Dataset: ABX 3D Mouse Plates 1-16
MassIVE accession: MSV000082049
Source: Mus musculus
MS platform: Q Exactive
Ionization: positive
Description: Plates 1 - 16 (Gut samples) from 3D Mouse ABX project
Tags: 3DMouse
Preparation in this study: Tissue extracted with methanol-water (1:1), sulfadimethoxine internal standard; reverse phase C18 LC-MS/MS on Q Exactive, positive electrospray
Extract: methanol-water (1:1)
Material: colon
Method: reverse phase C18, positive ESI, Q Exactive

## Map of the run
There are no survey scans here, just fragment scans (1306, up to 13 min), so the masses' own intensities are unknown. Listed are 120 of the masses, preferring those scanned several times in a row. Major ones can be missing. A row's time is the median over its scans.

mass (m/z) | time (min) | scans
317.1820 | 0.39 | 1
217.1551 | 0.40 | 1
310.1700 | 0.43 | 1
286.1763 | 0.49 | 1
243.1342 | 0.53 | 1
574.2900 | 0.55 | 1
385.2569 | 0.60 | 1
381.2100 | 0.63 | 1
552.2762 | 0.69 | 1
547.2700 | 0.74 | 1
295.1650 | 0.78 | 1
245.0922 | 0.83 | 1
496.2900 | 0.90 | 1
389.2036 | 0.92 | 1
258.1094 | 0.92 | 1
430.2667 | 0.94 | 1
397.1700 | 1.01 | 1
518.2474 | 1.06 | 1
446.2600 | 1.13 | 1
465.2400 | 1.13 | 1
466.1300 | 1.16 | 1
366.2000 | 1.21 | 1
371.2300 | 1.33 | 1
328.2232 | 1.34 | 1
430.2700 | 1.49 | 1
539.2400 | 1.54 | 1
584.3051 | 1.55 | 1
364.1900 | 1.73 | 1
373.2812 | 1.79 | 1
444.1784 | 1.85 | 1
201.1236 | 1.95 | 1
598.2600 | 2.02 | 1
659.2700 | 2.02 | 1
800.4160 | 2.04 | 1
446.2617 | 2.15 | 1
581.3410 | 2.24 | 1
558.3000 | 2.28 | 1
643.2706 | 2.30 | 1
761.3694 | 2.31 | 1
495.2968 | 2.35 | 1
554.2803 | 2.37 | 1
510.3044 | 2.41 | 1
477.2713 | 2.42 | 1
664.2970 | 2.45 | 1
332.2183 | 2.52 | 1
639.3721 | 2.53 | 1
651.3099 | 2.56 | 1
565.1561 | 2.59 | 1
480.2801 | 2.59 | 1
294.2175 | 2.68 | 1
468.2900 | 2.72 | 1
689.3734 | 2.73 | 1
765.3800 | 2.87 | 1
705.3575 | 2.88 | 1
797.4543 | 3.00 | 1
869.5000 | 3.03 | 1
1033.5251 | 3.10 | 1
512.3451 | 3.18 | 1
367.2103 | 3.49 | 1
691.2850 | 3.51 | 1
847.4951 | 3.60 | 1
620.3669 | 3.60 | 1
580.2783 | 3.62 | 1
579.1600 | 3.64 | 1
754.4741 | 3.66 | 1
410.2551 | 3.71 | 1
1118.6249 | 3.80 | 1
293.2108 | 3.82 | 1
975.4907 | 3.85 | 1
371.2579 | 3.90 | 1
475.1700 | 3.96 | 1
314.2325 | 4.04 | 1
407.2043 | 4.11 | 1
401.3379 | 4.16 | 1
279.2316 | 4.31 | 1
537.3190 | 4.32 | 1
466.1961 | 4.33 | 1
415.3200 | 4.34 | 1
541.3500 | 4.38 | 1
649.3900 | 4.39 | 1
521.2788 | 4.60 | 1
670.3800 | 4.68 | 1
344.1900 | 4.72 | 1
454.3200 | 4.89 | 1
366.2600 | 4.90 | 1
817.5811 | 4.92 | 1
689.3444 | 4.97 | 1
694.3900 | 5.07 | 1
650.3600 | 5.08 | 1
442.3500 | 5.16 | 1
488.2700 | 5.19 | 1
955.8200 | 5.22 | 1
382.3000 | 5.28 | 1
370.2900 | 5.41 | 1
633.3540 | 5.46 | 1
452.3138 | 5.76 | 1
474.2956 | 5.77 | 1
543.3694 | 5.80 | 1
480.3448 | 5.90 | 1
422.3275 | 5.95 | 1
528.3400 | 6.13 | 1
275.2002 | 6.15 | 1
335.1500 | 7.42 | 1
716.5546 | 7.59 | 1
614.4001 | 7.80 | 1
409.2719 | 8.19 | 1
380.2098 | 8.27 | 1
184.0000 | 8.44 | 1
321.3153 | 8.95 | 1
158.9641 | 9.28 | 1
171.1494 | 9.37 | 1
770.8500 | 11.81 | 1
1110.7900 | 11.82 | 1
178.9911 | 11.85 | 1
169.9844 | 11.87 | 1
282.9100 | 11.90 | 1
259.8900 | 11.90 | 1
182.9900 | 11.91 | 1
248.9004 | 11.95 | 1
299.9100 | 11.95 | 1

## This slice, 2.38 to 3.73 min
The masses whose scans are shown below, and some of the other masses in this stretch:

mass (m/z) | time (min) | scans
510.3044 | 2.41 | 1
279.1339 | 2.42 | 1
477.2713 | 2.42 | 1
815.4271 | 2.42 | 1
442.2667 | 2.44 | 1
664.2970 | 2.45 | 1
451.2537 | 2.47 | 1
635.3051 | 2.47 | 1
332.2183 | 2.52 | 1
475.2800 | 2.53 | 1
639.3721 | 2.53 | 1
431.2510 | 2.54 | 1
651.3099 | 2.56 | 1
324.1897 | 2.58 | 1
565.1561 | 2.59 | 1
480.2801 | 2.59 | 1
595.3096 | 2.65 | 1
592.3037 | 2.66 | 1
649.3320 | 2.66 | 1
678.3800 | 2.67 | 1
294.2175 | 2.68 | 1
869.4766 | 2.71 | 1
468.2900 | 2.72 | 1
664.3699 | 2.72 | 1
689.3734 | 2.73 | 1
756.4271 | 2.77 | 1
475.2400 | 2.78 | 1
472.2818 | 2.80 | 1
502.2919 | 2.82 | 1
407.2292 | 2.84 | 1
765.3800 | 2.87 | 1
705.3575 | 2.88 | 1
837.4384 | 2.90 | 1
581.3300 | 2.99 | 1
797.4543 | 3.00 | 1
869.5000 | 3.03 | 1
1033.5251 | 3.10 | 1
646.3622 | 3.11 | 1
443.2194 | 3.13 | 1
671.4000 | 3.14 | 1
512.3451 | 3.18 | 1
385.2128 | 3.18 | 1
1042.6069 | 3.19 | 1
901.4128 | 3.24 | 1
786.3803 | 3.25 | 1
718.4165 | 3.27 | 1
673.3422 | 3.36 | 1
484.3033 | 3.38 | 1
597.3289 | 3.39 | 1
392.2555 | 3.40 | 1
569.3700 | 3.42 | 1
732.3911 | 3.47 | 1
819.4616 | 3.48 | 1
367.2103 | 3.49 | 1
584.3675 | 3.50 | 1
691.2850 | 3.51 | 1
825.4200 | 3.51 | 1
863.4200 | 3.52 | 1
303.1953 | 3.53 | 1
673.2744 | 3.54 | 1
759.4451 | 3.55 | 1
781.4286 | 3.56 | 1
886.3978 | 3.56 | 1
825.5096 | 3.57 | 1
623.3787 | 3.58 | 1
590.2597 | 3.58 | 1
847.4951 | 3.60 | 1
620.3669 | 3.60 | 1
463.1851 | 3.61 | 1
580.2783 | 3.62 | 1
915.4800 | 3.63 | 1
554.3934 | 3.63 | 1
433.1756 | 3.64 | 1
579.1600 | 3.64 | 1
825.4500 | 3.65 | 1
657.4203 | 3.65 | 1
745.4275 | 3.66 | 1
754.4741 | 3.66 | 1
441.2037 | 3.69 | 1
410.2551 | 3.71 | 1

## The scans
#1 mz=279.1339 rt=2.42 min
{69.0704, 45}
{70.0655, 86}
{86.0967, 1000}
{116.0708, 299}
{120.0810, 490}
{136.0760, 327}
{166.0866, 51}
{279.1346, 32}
Tentative composition C14H19N2O4+. A better scan would help confirm this.
Possible structures for C14H18N2O4 [M+H]+ (probability):
prolyltyrosine, O=C(O)C(Cc1ccc(O)cc1)NC(=O)C1CCCN1 (32%)
none of these (68%)

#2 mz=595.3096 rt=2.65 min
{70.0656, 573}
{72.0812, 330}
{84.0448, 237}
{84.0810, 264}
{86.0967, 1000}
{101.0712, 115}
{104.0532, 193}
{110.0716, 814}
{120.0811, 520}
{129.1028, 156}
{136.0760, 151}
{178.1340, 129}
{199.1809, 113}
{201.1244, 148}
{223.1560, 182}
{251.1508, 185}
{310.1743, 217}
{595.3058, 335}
Ion C27H43N6O9+, likely [M+H]+ of C27H42N6O9; structure open. A better scan would help confirm this.

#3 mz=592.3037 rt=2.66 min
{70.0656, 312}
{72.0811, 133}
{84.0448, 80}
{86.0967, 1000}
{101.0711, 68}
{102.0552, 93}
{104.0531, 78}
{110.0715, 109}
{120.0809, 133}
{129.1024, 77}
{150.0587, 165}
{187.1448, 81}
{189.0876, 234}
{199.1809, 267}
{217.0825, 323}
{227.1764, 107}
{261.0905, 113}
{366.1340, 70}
Tentative composition C25H43N7NaO8+. Another ion of the same compound would help confirm this.

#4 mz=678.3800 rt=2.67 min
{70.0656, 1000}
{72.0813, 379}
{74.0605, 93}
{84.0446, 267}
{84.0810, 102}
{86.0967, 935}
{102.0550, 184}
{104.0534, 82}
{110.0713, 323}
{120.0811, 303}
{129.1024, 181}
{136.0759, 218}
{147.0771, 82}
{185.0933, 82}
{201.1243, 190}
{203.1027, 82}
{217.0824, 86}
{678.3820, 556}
By mass alone: 110.0713 C5H8N3+, 86.0967 C5H12N+, 84.0446 C4H6NO+, 72.0813 C4H10N+, 70.0656 C4H8N+.

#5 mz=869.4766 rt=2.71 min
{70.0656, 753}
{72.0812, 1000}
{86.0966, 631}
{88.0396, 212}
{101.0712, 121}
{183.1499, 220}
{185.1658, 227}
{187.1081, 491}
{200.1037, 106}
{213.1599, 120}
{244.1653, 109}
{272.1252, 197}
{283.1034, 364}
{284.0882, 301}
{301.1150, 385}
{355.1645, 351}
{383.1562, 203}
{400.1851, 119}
Ion C38H65N10O13+, likely [M+H]+ of C38H64N10O13; structure open. Likely class: Polypeptides. A better scan would help confirm this.
Possible structures for C38H64N10O13 [M+H]+ (probability):
CC(C)CC(NC(=O)C1CCCN1C(=O)C(C)NC(=O)C(CCC(=O)O)NC(=O)C(N)C(C)O)C(=O)NC(CC(N)=O)C(=O)N1CCCC1C(=O)NC(CCCCN)C(=O)O (28%)
none of these (72%)

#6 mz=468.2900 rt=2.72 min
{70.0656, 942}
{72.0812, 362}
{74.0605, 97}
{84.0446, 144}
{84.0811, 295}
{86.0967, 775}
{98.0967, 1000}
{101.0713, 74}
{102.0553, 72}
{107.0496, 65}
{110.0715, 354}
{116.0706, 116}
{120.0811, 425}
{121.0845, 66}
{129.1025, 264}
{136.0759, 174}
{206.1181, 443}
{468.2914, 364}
By mass alone: 110.0715 C5H8N3+, 98.0967 C6H12N+, 86.0967 C5H12N+, 72.0812 C4H10N+, 70.0656 C4H8N+. Formula candidates: C24H42N3O4S+ 0.24.

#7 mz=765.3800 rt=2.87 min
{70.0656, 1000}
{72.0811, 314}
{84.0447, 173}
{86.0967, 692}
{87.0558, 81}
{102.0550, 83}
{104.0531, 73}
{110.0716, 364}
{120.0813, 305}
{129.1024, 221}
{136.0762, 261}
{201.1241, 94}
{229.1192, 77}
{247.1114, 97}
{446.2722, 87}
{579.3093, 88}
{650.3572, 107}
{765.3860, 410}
Ion C32H54N8NaO12+, likely [M+Na]+ of C32H54N8O12; structure open. Another ion of the same compound would help confirm this.

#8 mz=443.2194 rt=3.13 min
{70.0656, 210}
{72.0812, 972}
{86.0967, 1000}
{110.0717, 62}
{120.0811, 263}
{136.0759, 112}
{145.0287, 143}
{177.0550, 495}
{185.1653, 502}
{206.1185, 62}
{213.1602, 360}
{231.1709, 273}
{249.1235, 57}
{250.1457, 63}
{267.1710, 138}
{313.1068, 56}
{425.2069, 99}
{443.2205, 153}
Tentative composition C24H31N2O6+.

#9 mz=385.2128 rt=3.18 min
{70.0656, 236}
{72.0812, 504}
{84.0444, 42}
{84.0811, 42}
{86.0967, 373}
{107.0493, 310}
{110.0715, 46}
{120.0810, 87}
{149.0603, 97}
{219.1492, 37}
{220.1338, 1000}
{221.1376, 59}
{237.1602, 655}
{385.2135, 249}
Tentative composition C22H29N2O4+.

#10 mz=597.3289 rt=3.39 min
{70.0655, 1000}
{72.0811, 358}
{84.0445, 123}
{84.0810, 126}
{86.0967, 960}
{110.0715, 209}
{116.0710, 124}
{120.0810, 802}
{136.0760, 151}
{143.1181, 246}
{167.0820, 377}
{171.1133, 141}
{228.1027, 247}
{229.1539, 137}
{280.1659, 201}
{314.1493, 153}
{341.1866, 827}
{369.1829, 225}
By mass alone: 167.0820 C8H11N2O2+, 143.1181 C7H15N2O+, 86.0967 C5H12N+, 72.0811 C4H10N+, 70.0655 C4H8N+.

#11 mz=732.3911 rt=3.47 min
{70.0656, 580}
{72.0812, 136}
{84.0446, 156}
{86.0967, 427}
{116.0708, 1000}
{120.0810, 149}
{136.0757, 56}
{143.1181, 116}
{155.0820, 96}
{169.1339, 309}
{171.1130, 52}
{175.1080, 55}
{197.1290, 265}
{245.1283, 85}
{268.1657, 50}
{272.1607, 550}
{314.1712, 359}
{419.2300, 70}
By mass alone: 169.1339 C9H17N2O+, 116.0708 C5H10NO2+, 86.0967 C5H12N+, 84.0446 C4H6NO+, 70.0656 C4H8N+.

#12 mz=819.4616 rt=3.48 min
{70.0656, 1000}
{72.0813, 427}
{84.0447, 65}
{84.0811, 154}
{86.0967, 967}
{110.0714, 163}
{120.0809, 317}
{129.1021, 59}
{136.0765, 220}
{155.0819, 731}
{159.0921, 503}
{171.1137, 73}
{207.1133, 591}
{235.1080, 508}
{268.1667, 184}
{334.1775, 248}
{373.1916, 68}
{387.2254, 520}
By mass alone: 159.0921 C10H11N2+, 155.0819 C7H11N2O2+, 86.0967 C5H12N+, 72.0813 C4H10N+, 70.0656 C4H8N+.

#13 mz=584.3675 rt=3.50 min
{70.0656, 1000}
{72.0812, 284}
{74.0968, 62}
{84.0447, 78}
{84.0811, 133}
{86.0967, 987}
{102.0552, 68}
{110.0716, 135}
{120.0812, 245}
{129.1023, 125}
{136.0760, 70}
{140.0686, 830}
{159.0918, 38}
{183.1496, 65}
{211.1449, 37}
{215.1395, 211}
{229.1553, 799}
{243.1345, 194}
Peaks explained: 229.1553 C11H21N2O3+, 86.0967 C5H12N+, 72.0812 C4H10N+, 70.0656 C4H8N+. Tentative composition C28H50N5O8+.

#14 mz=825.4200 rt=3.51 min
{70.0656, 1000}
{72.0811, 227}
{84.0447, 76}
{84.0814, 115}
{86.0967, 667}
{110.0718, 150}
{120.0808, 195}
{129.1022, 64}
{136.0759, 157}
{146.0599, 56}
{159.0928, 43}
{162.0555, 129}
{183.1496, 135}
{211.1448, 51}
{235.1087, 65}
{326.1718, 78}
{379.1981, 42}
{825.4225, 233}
By mass alone: 86.0967 C5H12N+, 84.0814 C5H10N+, 84.0447 C4H6NO+, 72.0811 C4H10N+, 70.0656 C4H8N+.

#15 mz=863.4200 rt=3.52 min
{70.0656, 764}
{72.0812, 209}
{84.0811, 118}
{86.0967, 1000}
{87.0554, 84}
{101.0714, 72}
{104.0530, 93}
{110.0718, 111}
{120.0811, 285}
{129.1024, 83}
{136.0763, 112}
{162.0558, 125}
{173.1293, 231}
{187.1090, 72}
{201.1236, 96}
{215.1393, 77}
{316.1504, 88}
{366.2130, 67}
By mass alone: 136.0763 C8H10NO+, 86.0967 C5H12N+, 84.0811 C5H10N+, 72.0812 C4H10N+, 70.0656 C4H8N+.

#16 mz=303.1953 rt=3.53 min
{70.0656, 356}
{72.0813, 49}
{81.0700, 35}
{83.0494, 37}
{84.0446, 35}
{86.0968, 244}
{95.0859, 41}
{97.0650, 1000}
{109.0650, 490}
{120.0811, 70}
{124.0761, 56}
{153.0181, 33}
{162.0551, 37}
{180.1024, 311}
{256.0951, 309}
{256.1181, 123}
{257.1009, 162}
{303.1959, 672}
By mass alone: 124.0761 C7H10NO+, 109.0650 C7H9O+, 97.0650 C6H9O+, 86.0968 C5H12N+, 70.0656 C4H8N+.

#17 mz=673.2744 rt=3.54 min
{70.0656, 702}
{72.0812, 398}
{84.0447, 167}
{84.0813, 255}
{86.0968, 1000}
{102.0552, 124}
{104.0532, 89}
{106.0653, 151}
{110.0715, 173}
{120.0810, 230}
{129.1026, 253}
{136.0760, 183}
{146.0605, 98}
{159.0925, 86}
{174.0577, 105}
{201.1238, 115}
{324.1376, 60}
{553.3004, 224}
By mass alone: 136.0760 C8H10NO+, 86.0968 C5H12N+, 84.0813 C5H10N+, 72.0812 C4H10N+, 70.0656 C4H8N+.

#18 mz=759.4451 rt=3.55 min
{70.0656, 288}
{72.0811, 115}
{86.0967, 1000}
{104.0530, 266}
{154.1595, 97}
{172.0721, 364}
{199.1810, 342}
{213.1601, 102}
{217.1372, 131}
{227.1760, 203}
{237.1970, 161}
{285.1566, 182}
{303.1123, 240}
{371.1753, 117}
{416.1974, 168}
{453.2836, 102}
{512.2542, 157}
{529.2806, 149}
By mass alone: 154.1595 C10H20N+, 86.0967 C5H12N+, 72.0811 C4H10N+, 70.0656 C4H8N+.

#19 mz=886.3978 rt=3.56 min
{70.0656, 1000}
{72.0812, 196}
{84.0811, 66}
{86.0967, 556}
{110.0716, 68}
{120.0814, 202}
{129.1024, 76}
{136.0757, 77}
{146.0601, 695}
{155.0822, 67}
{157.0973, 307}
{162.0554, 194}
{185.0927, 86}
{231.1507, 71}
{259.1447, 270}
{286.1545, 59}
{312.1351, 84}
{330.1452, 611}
By mass alone: 86.0967 C5H12N+, 84.0811 C5H10N+, 72.0812 C4H10N+, 70.0656 C4H8N+.

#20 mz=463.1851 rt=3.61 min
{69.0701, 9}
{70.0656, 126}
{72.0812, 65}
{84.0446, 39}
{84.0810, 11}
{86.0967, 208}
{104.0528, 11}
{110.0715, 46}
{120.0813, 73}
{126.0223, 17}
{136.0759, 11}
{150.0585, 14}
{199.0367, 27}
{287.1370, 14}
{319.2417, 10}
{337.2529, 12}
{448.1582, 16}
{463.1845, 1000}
[M+Na]+ of C24H28N2O6; best candidate, uncertain: Diferuloyl putrescine, COc1cc(C=CC(=O)NCCCCNC(=O)C=Cc2ccc(O)c(OC)c2)ccc1O. Likely class: Cinnamic acids and derivatives.
Possible structures for C24H28N2O6 [M+Na]+ (probability):
Diferuloyl putrescine, COc1cc(C=CC(=O)NCCCCNC(=O)C=Cc2ccc(O)c(OC)c2)ccc1O (65%)
COc1ccc(C=CC(=O)NCCCCNC(=O)C=Cc2ccc(OC)c(O)c2)cc1O (5%)
none of these (30%)

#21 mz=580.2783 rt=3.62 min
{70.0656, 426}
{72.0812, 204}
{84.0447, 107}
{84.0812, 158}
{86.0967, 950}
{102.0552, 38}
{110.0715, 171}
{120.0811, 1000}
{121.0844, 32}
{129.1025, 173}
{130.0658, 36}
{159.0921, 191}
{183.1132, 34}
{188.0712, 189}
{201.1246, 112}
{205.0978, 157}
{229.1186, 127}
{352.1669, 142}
By mass alone: 159.0921 C10H11N2+, 110.0715 C5H8N3+, 86.0967 C5H12N+, 72.0812 C4H10N+, 70.0656 C4H8N+.

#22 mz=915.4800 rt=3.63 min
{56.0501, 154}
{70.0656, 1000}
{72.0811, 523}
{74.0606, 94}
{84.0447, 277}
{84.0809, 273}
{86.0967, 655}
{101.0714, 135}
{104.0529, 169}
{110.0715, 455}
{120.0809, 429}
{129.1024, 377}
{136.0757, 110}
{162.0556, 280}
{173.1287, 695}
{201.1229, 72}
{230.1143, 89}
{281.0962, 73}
By mass alone: 110.0715 C5H8N3+, 86.0967 C5H12N+, 84.0447 C4H6NO+, 72.0811 C4H10N+, 70.0656 C4H8N+.

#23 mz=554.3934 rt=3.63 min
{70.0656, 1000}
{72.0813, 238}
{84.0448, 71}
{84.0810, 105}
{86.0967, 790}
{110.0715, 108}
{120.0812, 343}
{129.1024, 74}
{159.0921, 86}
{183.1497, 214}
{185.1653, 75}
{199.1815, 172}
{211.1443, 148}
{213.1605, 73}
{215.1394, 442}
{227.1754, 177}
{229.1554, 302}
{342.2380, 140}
Ion C28H52N5O6+, likely [M+H]+ of C28H51N5O6; structure open.

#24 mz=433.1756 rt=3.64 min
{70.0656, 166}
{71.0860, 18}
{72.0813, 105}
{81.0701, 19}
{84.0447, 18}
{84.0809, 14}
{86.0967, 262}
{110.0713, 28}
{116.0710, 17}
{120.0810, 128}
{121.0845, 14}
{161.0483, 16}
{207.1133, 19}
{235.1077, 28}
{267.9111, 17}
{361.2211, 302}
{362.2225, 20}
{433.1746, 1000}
Tentative composition C23H26N2NaO5+. A better scan would help confirm this.

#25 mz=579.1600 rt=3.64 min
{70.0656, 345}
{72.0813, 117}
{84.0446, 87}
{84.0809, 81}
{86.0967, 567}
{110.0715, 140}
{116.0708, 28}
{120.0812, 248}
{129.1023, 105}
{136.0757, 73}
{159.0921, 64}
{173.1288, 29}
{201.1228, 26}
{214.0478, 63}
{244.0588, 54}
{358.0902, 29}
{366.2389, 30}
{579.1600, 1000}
By mass alone: 110.0715 C5H8N3+, 86.0967 C5H12N+, 84.0446 C4H6NO+, 72.0813 C4H10N+, 70.0656 C4H8N+.

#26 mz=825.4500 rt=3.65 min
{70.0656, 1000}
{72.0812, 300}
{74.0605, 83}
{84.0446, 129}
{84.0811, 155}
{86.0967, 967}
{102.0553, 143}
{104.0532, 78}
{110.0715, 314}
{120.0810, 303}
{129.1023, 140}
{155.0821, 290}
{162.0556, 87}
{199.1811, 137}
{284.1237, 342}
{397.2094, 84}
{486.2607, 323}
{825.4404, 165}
Tentative composition C41H61N8O10+. A better scan would help confirm this.

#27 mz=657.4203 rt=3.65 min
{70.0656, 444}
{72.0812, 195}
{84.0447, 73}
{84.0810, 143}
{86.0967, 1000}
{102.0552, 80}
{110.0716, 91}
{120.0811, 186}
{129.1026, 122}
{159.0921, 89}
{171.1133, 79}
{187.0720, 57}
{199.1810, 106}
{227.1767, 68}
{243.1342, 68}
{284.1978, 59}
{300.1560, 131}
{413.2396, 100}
By mass alone: 110.0716 C5H8N3+, 86.0967 C5H12N+, 84.0810 C5H10N+, 72.0812 C4H10N+, 70.0656 C4H8N+.

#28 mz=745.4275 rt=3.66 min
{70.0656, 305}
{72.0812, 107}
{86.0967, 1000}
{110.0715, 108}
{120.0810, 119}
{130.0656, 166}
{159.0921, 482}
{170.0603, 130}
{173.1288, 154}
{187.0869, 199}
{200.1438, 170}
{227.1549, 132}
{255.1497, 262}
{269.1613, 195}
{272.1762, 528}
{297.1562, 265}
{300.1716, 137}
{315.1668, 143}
Tentative composition C36H57N8O9+.

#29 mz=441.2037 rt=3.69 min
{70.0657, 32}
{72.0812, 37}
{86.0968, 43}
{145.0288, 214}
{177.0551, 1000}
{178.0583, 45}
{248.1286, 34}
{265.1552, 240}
Comes out with scan 20, and the two masses fit one molecule, C24H28N2O6, as [M+Na]+ there and [M+H]+ here. Fragment formulas: 265.1552 C14H21N2O3+, 177.0551 C10H9O3+, 145.0288 C9H5O2+. Formula C24H28N2O6, ion [M+H]+. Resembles Diferuloyl putrescine (c1(OC)cc(C=CC(=O)NCCCCNC(=O)C=Cc2ccc(O)c(OC)c2)ccc1O) but not peak for peak; possibly an isomer.

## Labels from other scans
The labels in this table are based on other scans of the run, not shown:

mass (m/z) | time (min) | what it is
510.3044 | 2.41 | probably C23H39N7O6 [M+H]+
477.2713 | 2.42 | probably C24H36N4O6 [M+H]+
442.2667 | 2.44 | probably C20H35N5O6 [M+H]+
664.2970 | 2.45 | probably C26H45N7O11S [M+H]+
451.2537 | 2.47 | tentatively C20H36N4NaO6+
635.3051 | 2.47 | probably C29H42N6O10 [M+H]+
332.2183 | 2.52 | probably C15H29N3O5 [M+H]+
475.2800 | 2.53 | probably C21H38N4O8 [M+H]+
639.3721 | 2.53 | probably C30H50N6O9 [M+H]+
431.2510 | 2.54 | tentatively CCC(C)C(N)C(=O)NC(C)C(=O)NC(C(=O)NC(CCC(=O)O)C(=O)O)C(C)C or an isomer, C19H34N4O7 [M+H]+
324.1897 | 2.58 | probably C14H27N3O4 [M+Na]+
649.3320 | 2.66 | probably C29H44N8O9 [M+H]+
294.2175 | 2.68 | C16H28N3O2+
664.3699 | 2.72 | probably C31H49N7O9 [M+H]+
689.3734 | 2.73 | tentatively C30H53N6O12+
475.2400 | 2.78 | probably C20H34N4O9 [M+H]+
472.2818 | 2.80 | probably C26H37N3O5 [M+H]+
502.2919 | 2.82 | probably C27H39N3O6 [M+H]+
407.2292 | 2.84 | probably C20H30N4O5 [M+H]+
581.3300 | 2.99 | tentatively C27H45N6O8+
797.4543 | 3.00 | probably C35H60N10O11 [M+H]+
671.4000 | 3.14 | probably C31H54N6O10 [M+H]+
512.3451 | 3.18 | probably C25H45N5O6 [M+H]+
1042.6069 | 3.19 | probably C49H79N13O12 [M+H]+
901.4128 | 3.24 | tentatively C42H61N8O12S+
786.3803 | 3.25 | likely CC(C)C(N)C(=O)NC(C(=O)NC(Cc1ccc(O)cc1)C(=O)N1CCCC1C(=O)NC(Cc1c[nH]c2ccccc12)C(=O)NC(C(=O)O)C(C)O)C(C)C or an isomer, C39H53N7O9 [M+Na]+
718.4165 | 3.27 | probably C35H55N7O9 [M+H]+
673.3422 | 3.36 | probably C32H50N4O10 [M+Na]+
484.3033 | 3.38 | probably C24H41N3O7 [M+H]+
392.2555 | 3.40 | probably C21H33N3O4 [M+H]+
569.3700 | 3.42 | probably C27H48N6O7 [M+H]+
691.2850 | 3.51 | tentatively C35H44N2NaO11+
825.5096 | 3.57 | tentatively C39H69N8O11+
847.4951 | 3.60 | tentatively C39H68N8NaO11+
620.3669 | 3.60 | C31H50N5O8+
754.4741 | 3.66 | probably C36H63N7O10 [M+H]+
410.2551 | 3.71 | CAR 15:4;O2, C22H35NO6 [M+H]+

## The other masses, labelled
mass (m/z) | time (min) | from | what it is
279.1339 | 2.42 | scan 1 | tentatively C14H19N2O4+
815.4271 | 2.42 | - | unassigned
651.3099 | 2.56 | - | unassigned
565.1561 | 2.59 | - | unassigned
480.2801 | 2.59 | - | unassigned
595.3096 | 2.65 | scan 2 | probably C27H42N6O9 [M+H]+
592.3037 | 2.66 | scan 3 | tentatively C25H43N7NaO8+
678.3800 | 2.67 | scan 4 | unassigned
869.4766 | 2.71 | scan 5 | probably C38H64N10O13 [M+H]+
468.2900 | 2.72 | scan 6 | unassigned
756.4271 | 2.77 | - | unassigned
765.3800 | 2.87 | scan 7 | probably C32H54N8O12 [M+Na]+
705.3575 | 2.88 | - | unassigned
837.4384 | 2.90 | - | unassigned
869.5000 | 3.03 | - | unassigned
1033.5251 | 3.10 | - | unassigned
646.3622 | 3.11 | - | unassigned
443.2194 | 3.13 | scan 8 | tentatively C24H31N2O6+
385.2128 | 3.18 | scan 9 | tentatively C22H29N2O4+
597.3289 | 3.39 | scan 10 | unassigned
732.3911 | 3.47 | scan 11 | unassigned
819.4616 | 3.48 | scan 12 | unassigned
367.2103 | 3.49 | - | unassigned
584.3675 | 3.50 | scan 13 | tentatively C28H50N5O8+
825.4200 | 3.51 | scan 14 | unassigned
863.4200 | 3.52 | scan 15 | unassigned
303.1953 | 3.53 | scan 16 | unassigned
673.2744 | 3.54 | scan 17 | unassigned
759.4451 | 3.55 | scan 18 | unassigned
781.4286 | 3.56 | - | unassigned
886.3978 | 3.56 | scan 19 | unassigned
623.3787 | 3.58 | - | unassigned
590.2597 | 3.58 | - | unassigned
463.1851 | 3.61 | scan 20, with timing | probably [M+Na]+ of the molecule that gives 441.2037 (tentatively Diferuloyl putrescine or an isomer)
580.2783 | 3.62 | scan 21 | unassigned
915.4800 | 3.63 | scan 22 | unassigned
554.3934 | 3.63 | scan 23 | probably C28H51N5O6 [M+H]+
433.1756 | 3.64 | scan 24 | tentatively C23H26N2NaO5+
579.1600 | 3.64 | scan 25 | unassigned
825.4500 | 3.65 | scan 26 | tentatively C41H61N8O10+
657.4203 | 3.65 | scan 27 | unassigned
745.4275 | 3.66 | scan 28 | tentatively C36H57N8O9+
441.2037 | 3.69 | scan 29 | tentatively Diferuloyl putrescine or an isomer, C24H28N2O6 [M+H]+

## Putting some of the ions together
- At 3.69 min, 2 masses probably come from one molecule, tentatively Diferuloyl putrescine or an isomer (C24H28N2O6): 441.2037 [M+H]+ and 463.1851 [M+Na]+.